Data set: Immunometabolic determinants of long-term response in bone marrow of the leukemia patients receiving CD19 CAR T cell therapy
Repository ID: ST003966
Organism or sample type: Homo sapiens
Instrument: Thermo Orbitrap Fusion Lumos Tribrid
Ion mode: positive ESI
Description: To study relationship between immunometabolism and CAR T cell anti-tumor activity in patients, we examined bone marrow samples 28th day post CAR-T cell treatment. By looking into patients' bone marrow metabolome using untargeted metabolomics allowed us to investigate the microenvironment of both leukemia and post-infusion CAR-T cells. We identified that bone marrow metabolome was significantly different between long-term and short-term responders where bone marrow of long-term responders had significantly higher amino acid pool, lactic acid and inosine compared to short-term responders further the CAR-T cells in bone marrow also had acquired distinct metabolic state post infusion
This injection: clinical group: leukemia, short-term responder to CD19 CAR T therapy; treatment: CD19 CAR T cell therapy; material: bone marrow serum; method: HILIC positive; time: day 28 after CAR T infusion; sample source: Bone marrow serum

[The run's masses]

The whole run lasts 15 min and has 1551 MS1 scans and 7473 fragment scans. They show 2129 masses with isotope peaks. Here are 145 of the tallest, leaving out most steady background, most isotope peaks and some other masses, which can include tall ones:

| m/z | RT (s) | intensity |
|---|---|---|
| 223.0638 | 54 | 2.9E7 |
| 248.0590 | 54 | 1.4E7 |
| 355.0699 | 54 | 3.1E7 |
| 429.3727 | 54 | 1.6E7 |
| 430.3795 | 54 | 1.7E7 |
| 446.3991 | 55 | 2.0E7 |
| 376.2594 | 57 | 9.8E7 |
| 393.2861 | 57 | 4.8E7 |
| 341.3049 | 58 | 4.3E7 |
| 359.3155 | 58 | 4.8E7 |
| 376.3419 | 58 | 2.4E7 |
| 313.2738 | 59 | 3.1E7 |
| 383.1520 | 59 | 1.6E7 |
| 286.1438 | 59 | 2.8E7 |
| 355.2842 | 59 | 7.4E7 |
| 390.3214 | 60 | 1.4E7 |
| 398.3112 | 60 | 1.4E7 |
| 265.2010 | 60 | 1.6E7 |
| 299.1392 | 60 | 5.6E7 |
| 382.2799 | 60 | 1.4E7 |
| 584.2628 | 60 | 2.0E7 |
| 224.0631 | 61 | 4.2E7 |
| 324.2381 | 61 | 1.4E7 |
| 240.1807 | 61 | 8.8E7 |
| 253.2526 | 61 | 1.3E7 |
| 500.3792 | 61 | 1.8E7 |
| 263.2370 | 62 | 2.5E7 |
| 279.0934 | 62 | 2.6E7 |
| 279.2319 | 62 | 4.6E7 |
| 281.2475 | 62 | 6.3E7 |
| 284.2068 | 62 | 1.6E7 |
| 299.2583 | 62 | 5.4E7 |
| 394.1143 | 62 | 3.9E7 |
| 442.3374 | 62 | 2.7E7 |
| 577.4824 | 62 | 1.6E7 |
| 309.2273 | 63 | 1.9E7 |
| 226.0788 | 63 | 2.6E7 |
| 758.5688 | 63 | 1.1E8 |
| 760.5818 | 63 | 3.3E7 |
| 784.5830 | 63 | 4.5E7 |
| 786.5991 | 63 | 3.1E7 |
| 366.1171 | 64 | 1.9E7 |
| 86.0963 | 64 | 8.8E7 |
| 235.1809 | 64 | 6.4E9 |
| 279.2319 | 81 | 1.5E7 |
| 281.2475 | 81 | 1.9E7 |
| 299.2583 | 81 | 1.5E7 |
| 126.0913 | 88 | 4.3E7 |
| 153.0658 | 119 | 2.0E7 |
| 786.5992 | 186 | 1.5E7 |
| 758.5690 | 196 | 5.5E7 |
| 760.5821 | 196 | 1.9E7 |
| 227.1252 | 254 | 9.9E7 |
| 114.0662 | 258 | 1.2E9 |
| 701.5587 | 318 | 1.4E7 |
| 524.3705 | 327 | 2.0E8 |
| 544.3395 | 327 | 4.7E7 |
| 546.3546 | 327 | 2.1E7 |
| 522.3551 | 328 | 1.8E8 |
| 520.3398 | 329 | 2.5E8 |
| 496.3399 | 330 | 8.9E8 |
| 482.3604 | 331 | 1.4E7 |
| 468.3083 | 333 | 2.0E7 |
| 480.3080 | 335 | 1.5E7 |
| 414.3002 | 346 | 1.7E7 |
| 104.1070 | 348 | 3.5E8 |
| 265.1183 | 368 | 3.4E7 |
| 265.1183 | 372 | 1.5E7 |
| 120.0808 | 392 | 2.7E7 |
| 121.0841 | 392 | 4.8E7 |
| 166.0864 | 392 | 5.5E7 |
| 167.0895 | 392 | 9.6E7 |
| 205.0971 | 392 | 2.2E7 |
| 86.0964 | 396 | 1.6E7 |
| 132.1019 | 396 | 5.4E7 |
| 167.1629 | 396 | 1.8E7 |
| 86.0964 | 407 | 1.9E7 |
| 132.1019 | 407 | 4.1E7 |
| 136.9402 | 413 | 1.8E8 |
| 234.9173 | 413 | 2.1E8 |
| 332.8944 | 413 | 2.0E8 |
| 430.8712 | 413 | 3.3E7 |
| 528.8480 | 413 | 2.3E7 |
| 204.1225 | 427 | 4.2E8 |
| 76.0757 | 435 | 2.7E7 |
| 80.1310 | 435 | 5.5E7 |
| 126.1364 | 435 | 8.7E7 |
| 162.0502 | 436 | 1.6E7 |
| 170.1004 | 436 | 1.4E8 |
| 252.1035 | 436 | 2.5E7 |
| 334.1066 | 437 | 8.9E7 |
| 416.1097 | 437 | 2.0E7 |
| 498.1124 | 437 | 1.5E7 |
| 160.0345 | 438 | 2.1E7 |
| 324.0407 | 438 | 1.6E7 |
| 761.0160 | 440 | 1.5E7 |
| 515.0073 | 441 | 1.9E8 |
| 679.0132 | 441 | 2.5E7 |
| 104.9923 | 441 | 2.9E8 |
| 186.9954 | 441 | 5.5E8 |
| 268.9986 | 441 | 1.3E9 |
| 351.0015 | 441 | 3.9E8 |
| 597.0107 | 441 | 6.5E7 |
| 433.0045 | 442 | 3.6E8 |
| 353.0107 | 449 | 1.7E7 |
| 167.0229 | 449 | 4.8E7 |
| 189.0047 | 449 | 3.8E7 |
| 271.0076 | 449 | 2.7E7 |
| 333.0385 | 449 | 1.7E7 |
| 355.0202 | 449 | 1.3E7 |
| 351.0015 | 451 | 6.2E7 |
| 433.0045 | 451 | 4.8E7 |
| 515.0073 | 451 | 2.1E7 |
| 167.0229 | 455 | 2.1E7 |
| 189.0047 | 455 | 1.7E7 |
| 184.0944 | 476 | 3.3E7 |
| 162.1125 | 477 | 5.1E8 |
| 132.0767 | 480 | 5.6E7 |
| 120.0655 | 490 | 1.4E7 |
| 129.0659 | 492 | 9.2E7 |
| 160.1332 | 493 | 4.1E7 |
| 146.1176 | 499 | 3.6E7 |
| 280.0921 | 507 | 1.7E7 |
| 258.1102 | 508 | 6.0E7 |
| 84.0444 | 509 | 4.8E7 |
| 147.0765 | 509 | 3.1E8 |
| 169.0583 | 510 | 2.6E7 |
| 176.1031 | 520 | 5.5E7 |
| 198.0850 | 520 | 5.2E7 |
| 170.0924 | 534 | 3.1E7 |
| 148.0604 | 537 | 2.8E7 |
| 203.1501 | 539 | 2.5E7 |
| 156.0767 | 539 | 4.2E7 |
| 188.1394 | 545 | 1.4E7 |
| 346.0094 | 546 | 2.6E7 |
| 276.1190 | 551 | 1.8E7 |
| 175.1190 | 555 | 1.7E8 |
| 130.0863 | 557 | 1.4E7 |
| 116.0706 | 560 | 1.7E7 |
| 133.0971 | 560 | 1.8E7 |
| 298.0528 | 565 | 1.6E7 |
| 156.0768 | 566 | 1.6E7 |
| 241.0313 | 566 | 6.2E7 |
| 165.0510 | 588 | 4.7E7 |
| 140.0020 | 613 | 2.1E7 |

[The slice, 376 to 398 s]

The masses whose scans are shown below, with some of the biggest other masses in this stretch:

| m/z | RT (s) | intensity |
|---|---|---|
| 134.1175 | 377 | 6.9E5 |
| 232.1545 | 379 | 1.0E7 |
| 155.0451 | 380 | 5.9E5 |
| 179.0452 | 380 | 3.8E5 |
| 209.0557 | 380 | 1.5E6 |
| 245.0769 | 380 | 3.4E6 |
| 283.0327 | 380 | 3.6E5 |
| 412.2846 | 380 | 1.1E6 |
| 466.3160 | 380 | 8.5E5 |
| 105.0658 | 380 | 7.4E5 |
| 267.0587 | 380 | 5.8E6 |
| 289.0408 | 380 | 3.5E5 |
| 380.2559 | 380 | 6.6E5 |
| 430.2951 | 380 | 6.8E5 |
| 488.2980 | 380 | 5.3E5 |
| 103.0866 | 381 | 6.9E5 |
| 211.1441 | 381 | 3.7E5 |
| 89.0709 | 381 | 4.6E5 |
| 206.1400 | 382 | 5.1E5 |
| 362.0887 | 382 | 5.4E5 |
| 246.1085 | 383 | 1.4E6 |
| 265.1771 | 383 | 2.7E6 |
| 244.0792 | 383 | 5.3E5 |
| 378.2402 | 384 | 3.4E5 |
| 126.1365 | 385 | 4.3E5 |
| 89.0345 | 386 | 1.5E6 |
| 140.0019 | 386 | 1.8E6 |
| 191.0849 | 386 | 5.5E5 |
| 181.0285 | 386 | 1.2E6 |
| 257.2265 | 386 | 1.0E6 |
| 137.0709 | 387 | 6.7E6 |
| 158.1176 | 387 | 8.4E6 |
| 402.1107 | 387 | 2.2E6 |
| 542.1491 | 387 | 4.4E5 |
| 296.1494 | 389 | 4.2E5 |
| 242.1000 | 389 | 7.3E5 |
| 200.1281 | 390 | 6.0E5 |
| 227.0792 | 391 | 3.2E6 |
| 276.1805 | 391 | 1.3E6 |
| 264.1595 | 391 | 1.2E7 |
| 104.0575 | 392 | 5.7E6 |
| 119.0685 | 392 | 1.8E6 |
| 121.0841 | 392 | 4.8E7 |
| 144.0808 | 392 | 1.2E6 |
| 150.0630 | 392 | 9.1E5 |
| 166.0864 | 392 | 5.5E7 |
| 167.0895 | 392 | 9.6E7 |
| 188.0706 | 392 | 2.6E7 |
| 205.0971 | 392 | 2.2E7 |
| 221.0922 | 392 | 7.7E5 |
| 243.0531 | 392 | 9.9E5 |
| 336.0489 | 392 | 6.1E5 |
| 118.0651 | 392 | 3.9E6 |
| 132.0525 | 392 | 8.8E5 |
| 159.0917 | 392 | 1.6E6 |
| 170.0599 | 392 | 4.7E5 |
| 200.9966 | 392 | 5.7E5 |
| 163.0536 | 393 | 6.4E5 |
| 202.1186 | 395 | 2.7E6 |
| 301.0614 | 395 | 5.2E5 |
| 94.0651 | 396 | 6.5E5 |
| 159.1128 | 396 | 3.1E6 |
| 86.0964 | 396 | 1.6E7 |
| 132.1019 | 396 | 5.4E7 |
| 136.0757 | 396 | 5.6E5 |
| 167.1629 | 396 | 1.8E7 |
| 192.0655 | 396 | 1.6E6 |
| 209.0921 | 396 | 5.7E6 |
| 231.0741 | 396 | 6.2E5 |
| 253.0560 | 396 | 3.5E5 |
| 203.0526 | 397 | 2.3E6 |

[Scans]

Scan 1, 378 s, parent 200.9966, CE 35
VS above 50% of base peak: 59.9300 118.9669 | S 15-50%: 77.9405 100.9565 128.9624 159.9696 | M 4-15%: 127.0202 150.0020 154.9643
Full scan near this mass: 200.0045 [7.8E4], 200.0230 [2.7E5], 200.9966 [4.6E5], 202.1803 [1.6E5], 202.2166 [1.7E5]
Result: Likely inorganic or metal-containing ion. (p = 0.80)

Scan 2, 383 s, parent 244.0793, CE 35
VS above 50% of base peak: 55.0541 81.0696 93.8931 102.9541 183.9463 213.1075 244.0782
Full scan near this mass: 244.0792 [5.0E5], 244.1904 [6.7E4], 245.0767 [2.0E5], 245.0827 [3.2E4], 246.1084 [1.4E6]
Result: Ion formula C8H15NNaO6+; adduct and structure open. Possibly formed in the source. Much of the strong signal is not assigned to this ion.

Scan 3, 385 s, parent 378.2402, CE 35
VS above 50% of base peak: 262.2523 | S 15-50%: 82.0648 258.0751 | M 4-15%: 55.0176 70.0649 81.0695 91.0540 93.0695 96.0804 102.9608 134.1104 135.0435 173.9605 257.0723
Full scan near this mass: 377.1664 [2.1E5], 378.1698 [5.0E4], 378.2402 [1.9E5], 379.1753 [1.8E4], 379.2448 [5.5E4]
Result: Ion formula C18H37NO5P+; adduct and structure open.

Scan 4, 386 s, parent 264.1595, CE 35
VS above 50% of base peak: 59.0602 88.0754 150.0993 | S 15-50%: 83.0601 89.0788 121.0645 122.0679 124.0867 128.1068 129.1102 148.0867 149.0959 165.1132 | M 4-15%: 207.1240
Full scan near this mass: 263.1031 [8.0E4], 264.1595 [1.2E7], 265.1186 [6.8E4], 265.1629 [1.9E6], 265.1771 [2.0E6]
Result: Tentative composition C15H22NO3+. Much of the strong signal is not assigned to this ion.

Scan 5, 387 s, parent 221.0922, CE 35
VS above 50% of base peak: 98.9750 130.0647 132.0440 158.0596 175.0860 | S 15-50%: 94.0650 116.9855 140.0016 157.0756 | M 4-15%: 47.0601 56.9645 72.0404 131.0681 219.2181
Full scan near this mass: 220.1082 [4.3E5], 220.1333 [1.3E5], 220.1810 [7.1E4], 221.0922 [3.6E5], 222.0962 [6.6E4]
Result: Likely formula C11H12N2O3 ([M+H]+, ion C11H13N2O3+). (p = 0.97).
Assigned peaks:
94.0650 C6H8N+ (loss of C5H5NO3)
130.0647 C9H8N+ (loss of C2H5NO3)
132.0440 C8H6NO+ (loss of C3H7NO2)
157.0756 C10H9N2+ (loss of CH2O2 + H2O)
158.0596 C10H8NO+ (loss of CH5NO2)
175.0860 C10H11N2O+ (loss of CH2O2)
Possible structures for C11H12N2O3 [M+H]+ (probability):
Oxindolylalanine, NC(CC1C(=O)Nc2ccccc21)C(=O)O (0.48)
O=C(O)C1CC2c3ccccc3NOC2N1 (0.08)
O=C(O)C1CC2(O)c3ccccc3NC2N1 (0.03)
other (0.41)

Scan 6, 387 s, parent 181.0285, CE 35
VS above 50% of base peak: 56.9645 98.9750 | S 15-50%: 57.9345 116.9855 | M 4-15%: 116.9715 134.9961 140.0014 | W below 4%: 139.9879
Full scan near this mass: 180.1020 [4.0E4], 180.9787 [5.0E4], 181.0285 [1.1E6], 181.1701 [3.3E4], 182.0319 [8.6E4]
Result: Likely inorganic or metal-containing ion. (p = 0.80)

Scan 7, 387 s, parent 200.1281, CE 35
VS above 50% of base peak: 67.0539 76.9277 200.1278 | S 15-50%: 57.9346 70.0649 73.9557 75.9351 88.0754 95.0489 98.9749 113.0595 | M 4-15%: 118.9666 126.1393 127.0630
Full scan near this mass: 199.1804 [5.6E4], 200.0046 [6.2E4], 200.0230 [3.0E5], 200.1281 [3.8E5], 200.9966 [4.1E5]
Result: Ion formula C10H18NO3+; adduct and structure open. Possibly formed in the source. The spectrum may be mixed.

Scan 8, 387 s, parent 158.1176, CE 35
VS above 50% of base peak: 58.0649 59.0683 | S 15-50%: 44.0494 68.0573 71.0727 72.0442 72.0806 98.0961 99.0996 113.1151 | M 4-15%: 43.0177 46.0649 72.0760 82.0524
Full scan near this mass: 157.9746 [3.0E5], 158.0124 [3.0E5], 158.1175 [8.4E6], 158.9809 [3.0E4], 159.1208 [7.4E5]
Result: Tentative composition C8H16NO2+. (p = 0.81).
Assigned peaks:
43.0177 C2H3O+ (loss of C6H13NO)
44.0494 C2H6N+ (loss of C6H10O2)
46.0649 C2H8N+ (loss of C6H8O2)
58.0649 C3H8N+ (loss of C5H8O2)
72.0442 C3H6NO+ (loss of C5H10O)
72.0806 C4H10N+ (loss of C4H6O2)
98.0961 C6H12N+ (loss of C2H4O2)

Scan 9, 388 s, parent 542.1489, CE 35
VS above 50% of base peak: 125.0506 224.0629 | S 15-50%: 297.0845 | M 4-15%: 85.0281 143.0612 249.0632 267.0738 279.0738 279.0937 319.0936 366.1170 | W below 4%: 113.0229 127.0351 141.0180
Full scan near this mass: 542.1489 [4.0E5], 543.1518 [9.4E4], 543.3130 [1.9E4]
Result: Tentatively O=C(O)C1OC(OCC(c2ncncc2F)C(O)(Cn2cncn2)c2ccc(F)cc2F)C(O)C(O)C1O or a related isomer (C22H22F3N5O8, [M+H]+). (p = 0.68).
Assigned peaks:
85.0281 C4H5O2+
125.0506 C6H6FN2+

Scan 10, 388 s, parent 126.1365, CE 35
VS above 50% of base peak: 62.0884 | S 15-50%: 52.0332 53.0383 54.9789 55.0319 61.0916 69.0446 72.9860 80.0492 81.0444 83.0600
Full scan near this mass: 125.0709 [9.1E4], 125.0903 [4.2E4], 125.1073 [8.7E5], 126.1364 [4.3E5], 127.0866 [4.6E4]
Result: Unknown.

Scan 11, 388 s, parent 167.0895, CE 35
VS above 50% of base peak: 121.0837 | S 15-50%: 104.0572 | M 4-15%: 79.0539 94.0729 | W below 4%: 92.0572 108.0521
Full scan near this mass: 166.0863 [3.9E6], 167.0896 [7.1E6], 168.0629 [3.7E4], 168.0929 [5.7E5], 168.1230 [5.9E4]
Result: Ion formula C9H12NO2+; adduct and structure open. What was isolated is the M+1 isotope of that ion.

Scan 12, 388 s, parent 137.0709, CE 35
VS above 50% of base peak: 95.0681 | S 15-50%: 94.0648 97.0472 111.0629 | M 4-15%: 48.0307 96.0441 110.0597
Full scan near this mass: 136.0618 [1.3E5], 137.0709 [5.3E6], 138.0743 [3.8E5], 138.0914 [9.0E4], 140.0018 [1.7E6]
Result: Ion formula C7H9N2O+; adduct and structure open. Much of the strong signal is not assigned to this ion.

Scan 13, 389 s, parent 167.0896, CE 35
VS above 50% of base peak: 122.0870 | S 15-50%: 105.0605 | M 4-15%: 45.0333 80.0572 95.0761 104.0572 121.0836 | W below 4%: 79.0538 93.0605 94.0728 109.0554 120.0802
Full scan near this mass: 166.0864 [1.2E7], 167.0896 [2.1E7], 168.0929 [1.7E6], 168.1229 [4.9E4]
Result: Ion formula C9H12NO2+; adduct and structure open. What was isolated is the M+1 isotope of that ion.

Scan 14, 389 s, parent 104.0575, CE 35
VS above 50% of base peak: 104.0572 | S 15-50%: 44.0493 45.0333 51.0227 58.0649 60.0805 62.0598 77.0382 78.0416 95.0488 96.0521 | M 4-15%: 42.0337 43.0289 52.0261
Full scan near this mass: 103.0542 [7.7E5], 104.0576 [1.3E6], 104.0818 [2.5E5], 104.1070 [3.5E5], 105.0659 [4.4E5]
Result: Ion formula C8H7+; adduct and structure open. What was isolated is the M+1 isotope of that ion.

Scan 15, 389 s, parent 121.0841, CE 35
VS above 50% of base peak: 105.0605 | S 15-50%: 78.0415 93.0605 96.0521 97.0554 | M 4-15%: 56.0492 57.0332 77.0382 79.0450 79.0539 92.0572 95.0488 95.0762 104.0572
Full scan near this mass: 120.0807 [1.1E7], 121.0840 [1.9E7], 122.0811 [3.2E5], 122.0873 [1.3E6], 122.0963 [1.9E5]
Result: Low-mass fragments fit 56.0492 C3H6N+.

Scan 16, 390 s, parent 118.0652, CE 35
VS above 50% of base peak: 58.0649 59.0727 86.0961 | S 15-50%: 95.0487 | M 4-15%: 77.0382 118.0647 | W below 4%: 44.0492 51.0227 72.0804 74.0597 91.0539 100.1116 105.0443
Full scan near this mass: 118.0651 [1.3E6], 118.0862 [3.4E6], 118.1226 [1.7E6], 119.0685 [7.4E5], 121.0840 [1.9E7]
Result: Low-mass fragments fit 77.0382 C6H5+. The spectrum may be mixed.

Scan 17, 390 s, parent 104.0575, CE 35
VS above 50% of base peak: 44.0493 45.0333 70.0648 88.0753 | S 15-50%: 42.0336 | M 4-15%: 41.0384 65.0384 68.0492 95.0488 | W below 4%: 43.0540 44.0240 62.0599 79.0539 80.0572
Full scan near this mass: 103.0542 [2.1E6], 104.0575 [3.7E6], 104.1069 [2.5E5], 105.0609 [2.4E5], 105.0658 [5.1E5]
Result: Low-mass fragments fit 45.0333 C2H5O+, 44.0493 C2H6N+, 42.0336 C2H4N+.

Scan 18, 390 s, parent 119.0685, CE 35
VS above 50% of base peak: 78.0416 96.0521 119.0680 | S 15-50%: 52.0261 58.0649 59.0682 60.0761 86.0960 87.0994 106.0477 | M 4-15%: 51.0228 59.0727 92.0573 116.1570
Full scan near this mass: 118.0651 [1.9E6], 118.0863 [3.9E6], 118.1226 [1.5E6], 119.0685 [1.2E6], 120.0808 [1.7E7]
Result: Ion formula C8H8N+; adduct and structure open. What was isolated is the M+1 isotope of that ion.

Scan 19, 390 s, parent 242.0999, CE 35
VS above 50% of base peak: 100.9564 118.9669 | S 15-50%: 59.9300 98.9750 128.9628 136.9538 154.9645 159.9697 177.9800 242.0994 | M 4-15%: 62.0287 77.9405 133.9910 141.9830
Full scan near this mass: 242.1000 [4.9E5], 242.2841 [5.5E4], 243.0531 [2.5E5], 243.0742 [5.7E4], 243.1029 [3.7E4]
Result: Ion formula C9H17NNaO5+; adduct and structure open. Another ion of the same compound would help confirm this. Much of the strong signal is not assigned to this ion.

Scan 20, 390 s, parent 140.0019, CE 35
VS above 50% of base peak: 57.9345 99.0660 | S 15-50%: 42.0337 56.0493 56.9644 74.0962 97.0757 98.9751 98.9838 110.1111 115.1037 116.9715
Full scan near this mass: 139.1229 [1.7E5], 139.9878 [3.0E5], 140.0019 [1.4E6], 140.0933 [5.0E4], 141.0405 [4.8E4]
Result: Likely inorganic or metal-containing ion. A better scan would help confirm this. (p = 0.78)

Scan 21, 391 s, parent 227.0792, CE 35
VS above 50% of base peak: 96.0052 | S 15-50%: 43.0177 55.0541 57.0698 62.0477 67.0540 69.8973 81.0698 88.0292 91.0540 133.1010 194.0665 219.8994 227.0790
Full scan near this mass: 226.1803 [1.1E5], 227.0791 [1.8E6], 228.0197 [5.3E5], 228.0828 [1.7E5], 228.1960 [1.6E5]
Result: Likely formula C11H12N2O2 ([M+Na]+, ion C11H12N2NaO2+). A better scan would help confirm this. (p = 0.76).
Assigned peaks:
43.0177 C2H3O+ (loss of C9H9N2NaO)
55.0541 C4H7+ (loss of C7H5N2NaO2)
57.0698 C4H9+ (loss of C7H3N2NaO2)
67.0540 C5H7+ (loss of C6H5N2NaO2)
81.0698 C6H9+ (loss of C5H3N2NaO2)
91.0540 C7H7+ (loss of C4H5N2NaO2)
96.0052 C2H3NNaO2+ (loss of C9H9N)
227.0790 precursor
Possible structures for C11H12N2O2 [M+Na]+ (probability):
Tryptophan, NC(Cc1c[nH]c2ccccc12)C(=O)O (0.27)
other (0.73)

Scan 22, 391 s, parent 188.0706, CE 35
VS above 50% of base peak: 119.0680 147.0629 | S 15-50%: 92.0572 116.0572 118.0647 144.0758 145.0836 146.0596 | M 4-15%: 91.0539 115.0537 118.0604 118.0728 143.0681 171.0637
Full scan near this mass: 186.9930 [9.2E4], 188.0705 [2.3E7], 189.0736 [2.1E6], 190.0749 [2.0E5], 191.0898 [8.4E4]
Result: Ion formula C11H10NO2+; adduct and structure open. Much of the strong signal is not assigned to this ion.

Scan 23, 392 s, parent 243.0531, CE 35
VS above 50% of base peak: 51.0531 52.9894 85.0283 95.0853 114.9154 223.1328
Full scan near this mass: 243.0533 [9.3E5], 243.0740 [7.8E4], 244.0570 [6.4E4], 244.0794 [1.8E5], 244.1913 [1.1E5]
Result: Appears at about the same time as scan 21, and the two masses fit one molecule, C11H12N2O2, as [M+Na]+ there and [M+K]+ here. So this ion is probably C11H12KN2O2+.

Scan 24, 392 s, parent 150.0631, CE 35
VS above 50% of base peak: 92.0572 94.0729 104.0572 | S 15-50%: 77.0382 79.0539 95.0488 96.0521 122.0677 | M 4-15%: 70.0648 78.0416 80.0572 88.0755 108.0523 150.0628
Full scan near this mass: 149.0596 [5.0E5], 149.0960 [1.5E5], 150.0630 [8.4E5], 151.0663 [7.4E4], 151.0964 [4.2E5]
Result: Precursor loses CO to 122.0677, C2H2O to 108.0523, CH2O2 to 104.0572. Low-mass fragments fit 70.0648 C4H8N+.

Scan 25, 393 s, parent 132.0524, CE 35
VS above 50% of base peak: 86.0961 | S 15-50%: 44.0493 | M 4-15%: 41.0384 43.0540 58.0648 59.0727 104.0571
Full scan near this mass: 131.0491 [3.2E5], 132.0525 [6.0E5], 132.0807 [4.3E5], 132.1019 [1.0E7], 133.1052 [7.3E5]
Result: Low-mass fragments fit 58.0648 C3H8N+, 41.0384 C3H5+. The spectrum may be mixed.

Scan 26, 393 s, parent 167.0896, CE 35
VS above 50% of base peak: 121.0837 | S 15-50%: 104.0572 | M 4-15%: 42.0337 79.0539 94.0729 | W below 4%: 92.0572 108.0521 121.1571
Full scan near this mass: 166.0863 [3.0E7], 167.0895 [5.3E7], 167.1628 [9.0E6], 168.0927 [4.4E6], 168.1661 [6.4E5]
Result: Ion formula C9H12NO2+; adduct and structure open. What was isolated is the M+1 isotope of that ion.

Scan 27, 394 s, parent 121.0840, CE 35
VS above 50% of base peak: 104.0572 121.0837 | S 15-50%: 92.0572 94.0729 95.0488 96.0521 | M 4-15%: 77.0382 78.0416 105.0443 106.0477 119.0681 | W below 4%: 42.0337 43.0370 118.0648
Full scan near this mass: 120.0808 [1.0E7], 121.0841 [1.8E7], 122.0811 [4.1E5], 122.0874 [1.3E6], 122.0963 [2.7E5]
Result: Ion formula C8H10N+; adduct and structure open. What was isolated is the M+1 isotope of that ion.

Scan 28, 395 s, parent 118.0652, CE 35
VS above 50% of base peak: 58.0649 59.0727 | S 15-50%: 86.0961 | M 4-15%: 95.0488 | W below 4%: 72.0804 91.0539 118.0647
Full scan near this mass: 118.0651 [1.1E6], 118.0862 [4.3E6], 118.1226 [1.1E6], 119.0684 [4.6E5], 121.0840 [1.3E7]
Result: Appears at about the same time as scan 22, which has this ion among its fragments, so it may be a piece formed before the scan. From this scan alone: Unassigned. The spectrum may be mixed.

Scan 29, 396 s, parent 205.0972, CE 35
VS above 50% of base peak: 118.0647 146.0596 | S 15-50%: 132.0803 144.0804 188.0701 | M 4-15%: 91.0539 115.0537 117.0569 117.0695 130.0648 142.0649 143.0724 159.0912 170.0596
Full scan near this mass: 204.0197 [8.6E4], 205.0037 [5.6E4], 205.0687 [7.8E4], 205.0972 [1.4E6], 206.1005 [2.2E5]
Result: Elutes with scan 21, and together they fit one molecule, C11H12N2O2, as [M+Na]+ there and [M+H]+ here. Tryptophan, C11H12N2O2, [M+H]+, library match (level 2). SMILES NC(Cc1c[nH]c2ccccc12)C(=O)O.
Assigned peaks:
91.0539 C7H7+ (loss of C4H6N2O2)
115.0537 C9H7+ (loss of C2H6N2O2)
117.0695 C9H9+ (loss of C2H4N2O2)
118.0647 C8H8N+ from *c1c[nH]c2ccccc12
130.0648 C9H8N+ indolylmethyl (quinolinium)
132.0803 C9H10N+ from *Cc1c[nH]c2ccccc12
142.0649 C10H8N+ (loss of CH5NO2)
144.0804 C10H10N+ (loss of CH3NO2)
146.0596 C9H8NO+ (loss of C2H5NO)
159.0912 C10H11N2+ tryptophan immonium
170.0596 C11H8NO+ (loss of H2O + NH3)
188.0701 C11H10NO2+ (loss of NH3)

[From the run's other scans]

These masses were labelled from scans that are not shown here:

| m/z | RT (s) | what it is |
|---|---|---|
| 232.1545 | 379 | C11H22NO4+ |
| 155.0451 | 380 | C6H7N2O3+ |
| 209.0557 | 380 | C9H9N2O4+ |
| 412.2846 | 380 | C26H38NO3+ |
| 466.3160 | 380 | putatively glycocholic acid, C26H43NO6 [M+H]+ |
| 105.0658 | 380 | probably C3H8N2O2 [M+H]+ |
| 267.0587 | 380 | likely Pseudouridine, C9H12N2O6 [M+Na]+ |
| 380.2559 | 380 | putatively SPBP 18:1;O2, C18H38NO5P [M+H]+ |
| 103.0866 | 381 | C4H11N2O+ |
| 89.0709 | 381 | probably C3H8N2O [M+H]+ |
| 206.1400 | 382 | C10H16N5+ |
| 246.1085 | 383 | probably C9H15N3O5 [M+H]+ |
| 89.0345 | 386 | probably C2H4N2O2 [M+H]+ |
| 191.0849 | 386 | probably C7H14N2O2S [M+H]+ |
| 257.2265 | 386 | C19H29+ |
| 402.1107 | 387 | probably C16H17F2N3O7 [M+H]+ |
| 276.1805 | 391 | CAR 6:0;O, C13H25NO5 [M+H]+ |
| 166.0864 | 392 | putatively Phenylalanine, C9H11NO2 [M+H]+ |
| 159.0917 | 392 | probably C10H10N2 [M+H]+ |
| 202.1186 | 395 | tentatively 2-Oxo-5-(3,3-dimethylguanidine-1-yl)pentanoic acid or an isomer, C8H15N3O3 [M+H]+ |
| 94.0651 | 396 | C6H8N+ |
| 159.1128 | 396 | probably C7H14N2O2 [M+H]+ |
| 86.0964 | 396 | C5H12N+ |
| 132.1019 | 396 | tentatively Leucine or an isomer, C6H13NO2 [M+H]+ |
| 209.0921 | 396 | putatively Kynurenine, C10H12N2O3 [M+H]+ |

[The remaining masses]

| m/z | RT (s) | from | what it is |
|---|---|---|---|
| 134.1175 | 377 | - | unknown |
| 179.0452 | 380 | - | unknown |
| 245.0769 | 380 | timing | probably [M+H]+ of the molecule that gives 267.0587 (likely Pseudouridine) |
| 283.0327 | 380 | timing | probably [M+K]+ of the molecule that gives 267.0587 (likely Pseudouridine) |
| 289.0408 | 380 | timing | probably [M+2Na-H]+ of the molecule that gives 267.0587 (likely Pseudouridine) |
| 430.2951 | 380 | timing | probably [M+H-2H2O]+ of the molecule that gives 466.3160 (putatively glycocholic acid) |
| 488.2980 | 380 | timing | probably [M+Na]+ of the molecule that gives 466.3160 (putatively glycocholic acid) |
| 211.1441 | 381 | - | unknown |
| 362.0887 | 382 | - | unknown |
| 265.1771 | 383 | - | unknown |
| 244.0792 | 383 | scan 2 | probably C8H15NNaO6+ (the spectrum may be mixed) |
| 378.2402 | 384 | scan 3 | probably C18H37NO5P+ |
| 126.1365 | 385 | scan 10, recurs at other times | unknown (perhaps background, or a peak's tail) |
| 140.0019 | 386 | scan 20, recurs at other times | probably an inorganic or metal-containing ion (perhaps background, or a peak's tail) |
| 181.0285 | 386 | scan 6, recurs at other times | probably an inorganic or metal-containing ion (perhaps background, or a peak's tail) |
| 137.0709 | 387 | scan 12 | probably C7H9N2O+ (the spectrum may be mixed) |
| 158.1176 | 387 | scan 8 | tentatively C8H16NO2+ |
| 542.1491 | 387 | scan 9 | tentatively O=C(O)C1OC(OCC(c2ncncc2F)C(O)(Cn2cncn2)c2ccc(F)cc2F)C(O)C(O)C1O or an isomer, C22H22F3N5O8 [M+H]+ |
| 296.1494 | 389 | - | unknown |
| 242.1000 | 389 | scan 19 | probably C9H17NNaO5+ (the spectrum may be mixed) |
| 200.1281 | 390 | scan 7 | probably C10H18NO3+ (the spectrum may be mixed) |
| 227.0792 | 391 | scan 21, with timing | probably [M+Na]+ of the molecule that gives 205.0971 (putatively Tryptophan) |
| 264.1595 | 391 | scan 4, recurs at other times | tentatively C15H22NO3+ (the spectrum may be mixed) (perhaps background, or a peak's tail) |
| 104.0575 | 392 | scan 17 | unknown |
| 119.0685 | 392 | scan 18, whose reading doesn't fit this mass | unknown |
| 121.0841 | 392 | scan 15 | unknown |
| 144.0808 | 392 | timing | probably an in-source fragment of the molecule that gives 205.0971 (putatively Tryptophan) |
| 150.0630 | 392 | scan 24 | unknown |
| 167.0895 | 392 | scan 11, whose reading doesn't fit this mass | unknown |
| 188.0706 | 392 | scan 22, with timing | probably [M+H-NH3]+ of the molecule that gives 205.0971 (putatively Tryptophan) |
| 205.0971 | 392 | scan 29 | putatively Tryptophan, C11H12N2O2 [M+H]+ |
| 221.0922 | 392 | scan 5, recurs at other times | probably C11H12N2O3 [M+H]+ (perhaps background, or a peak's tail) |
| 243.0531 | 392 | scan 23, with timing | probably [M+K]+ of the molecule that gives 205.0971 (putatively Tryptophan) |
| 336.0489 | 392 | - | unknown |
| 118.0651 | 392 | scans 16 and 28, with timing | probably an in-source fragment of the molecule that gives 205.0971 (putatively Tryptophan) |
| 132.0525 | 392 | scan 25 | unknown |
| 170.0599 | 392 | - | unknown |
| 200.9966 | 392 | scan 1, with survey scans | probably an isotope peak of 199.0012 |
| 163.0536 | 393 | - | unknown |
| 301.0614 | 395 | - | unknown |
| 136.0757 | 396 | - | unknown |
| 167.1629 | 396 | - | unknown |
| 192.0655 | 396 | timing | probably [M+H-NH3]+ of the molecule that gives 209.0921 (putatively Kynurenine) |
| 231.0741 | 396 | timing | probably [M+Na]+ of the molecule that gives 209.0921 (putatively Kynurenine) |
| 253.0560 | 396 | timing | probably [M+2Na-H]+ of the molecule that gives 209.0921 (putatively Kynurenine) |
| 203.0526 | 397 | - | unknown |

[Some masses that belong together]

- At 380 s, 3 masses probably come from one molecule, putatively glycocholic acid (C26H43NO6): 466.3160 [M+H]+, 488.2980 [M+Na]+ and 430.2951 [M+H-2H2O]+.
- At 380 s, 4 masses probably come from one molecule, likely Pseudouridine (C9H12N2O6): 267.0587 [M+Na]+, 245.0769 [M+H]+, 283.0327 [M+K]+ and 289.0408 [M+2Na-H]+.
- At 392 s, 6 masses probably come from one molecule, putatively Tryptophan (C11H12N2O2): 205.0971 [M+H]+, 227.0792 [M+Na]+, 243.0531 [M+K]+, 188.0706 [M+H-NH3]+, 118.0651 fragment and 144.0808 fragment.
- At 396 s, 4 masses probably come from one molecule, putatively Kynurenine (C10H12N2O3): 209.0921 [M+H]+, 231.0741 [M+Na]+, 253.0560 [M+2Na-H]+ and 192.0655 [M+H-NH3]+.